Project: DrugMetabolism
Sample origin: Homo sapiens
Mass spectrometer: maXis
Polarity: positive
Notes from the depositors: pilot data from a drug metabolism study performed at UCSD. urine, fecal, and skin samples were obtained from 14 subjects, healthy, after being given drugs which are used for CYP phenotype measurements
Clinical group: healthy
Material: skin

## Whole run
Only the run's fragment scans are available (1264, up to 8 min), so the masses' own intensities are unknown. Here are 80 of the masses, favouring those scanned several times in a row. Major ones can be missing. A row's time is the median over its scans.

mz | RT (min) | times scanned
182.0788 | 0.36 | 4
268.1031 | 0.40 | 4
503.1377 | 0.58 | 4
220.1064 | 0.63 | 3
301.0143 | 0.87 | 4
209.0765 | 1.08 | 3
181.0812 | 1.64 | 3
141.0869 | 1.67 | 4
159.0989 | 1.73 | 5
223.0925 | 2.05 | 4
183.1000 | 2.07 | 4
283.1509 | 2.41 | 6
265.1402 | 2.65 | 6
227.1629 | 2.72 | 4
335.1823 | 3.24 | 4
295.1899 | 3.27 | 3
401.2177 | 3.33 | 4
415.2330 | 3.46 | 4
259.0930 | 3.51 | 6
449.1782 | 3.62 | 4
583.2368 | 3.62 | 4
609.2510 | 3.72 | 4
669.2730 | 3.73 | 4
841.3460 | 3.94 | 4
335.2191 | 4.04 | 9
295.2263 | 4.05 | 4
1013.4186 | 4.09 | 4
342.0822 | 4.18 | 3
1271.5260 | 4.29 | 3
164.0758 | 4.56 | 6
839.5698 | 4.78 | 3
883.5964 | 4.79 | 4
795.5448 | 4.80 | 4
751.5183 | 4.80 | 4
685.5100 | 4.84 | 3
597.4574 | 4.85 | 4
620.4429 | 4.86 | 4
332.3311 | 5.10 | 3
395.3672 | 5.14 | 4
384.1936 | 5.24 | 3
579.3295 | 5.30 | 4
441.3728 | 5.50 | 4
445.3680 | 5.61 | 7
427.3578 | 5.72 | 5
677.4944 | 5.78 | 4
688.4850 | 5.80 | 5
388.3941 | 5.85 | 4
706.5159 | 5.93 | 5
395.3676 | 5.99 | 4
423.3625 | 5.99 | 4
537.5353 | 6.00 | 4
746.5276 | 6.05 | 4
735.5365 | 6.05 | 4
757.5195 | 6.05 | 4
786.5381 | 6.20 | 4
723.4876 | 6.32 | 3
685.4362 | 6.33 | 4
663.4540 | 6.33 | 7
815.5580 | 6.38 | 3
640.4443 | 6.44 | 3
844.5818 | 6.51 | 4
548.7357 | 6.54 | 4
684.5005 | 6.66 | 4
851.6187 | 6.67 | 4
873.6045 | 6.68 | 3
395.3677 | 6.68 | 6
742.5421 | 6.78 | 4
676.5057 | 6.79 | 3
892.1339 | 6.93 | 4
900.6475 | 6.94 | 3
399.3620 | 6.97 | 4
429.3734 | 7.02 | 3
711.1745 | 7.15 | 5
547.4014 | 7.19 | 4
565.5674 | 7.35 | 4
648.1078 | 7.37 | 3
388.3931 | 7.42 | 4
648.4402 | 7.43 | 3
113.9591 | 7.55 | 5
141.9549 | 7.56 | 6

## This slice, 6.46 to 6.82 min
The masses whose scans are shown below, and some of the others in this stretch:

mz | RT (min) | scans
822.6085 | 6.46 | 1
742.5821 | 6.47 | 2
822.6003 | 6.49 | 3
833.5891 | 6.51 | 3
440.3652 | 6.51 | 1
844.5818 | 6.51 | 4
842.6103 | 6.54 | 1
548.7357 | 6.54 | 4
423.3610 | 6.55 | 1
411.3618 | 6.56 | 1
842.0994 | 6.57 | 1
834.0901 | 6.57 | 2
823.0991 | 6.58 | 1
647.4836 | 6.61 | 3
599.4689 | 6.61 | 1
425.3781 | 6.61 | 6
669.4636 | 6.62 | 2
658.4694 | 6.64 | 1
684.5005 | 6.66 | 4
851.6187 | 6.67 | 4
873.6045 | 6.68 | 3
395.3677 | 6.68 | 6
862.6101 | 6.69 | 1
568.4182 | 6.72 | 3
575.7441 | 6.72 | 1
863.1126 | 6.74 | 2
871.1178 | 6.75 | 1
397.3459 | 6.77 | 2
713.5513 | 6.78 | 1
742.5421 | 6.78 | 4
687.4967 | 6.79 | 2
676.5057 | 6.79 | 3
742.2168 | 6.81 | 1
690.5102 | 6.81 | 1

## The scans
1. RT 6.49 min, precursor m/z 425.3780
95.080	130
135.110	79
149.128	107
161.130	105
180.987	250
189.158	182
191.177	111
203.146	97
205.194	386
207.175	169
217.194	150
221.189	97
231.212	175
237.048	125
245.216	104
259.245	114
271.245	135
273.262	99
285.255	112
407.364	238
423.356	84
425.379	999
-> Composition C30H49O+; not identified further.

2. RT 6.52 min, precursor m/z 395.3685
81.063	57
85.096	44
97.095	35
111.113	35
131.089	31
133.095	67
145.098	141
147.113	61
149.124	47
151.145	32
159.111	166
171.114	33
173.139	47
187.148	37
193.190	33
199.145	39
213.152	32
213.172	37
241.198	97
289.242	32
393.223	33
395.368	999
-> Best ion formula, uncertain: C29H47+. This scan alone may not settle the call.

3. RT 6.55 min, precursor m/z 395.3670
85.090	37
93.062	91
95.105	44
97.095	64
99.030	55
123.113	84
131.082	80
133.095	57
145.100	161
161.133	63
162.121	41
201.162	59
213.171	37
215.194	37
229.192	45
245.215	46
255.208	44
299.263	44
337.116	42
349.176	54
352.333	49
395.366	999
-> Best ion formula, uncertain: C29H47+. This scan alone may not settle the call.

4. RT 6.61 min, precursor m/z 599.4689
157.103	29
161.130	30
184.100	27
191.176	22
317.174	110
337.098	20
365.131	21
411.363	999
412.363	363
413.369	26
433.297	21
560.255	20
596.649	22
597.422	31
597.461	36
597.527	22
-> Best ion formula, uncertain: C38H63O5+. This scan alone may not settle the call. Confidence 0.74.
Peak assignments:
411.363 = C29H47O+
317.174 = C19H25O4+
Ranked candidates for C38H62O5 [M+H]+:
0.11 CCC(CCC(C)C1CCC2C3C(=O)C=C4CC(OC(=O)CCCCCCCC(=O)O)CCC4(C)C3CCC12C)C(C)C (in silico)
0.89 something else

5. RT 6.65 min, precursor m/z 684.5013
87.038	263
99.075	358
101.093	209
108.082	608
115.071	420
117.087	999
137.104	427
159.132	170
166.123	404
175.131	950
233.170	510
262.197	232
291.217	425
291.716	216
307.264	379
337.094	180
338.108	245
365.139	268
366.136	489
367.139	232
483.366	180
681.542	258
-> Low-mass fragments fit 166.123 C10H16NO+, 108.082 C7H10N+.

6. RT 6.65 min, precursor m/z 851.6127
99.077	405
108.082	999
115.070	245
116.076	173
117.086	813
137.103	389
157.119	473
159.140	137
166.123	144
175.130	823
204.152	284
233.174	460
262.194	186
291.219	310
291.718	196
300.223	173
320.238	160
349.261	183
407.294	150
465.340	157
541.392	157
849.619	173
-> Low-mass fragments fit 166.123 C10H16NO+, 108.082 C7H10N+.

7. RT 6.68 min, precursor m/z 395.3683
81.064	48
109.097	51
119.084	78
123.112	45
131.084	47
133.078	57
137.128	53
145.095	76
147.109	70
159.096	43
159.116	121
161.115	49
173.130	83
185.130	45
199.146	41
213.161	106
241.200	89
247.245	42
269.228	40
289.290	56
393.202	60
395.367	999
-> Best ion formula, uncertain: C29H47+. This scan alone may not settle the call.

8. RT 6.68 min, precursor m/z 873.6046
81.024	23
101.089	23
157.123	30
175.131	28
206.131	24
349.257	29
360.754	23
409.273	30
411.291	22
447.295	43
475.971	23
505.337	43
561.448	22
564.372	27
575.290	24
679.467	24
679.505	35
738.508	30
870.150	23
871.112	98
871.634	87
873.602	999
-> Low-mass fragments fit 157.123 C9H17O2+.

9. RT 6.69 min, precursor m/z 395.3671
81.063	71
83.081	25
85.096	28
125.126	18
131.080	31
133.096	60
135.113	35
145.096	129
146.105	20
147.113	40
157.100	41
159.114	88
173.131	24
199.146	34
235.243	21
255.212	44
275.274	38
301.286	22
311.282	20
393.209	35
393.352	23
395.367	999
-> Best ion formula, uncertain: C29H47+. This scan alone may not settle the call.

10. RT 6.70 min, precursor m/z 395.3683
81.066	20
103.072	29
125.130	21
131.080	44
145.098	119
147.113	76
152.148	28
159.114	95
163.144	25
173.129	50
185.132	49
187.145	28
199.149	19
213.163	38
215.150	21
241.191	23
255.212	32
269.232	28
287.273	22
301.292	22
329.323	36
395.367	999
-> Best ion formula, uncertain: C29H47+.

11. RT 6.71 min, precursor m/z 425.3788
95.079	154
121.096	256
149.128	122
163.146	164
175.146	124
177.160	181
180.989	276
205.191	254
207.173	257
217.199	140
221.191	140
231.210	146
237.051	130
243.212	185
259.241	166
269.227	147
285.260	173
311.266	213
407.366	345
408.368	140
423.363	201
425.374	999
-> Composition C30H49O+; not identified further.

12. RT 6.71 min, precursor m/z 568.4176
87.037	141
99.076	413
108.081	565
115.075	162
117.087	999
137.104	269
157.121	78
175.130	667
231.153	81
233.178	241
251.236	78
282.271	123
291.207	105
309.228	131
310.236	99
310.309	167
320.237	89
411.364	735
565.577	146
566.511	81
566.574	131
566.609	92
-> Low-mass fragments fit 108.081 C7H10N+.

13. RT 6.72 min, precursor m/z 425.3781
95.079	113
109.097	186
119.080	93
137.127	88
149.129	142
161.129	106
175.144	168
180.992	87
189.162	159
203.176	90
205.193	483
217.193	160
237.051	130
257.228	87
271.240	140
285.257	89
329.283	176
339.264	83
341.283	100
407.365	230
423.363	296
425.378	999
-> Composition C30H49O+; not identified further.

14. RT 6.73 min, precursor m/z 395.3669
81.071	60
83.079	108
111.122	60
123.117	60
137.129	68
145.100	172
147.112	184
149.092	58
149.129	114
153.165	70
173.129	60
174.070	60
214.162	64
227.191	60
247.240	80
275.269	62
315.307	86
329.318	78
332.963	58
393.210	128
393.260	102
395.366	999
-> Best ion formula, uncertain: C29H47+. This scan alone may not settle the call.

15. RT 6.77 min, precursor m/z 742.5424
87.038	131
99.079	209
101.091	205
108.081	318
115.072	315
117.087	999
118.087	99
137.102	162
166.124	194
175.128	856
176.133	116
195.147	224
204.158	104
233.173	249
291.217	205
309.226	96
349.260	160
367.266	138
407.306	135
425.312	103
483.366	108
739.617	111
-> Low-mass fragments fit 118.087 C5H12NO2+, 108.081 C7H10N+.

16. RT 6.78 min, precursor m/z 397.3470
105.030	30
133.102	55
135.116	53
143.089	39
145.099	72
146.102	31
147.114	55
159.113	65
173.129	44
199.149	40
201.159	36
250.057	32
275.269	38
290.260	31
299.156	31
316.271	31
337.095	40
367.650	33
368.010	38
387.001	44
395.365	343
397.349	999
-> Best ion formula, uncertain: C28H45O+.

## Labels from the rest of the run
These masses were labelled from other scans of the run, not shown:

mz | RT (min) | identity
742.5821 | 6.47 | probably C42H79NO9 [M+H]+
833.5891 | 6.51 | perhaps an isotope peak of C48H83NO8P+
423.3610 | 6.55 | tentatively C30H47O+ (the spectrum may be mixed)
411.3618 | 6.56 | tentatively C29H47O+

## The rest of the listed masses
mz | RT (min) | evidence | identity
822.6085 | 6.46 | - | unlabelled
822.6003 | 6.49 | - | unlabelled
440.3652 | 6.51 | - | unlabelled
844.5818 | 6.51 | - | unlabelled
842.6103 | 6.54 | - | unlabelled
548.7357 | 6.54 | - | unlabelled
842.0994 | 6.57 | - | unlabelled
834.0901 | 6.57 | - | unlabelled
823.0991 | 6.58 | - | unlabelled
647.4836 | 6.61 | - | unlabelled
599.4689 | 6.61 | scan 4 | tentatively C38H63O5+
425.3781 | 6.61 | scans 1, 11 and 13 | probably C30H49O+
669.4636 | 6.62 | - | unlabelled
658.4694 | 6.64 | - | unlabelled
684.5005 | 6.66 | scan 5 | unlabelled
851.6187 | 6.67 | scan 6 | unlabelled
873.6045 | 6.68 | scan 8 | unlabelled
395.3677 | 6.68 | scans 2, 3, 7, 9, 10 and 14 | tentatively C29H47+
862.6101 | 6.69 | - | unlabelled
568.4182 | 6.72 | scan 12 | unlabelled
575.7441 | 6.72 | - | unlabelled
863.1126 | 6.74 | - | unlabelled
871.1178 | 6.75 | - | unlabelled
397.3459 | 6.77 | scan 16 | tentatively C28H45O+
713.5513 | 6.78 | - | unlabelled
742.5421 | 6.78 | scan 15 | unlabelled
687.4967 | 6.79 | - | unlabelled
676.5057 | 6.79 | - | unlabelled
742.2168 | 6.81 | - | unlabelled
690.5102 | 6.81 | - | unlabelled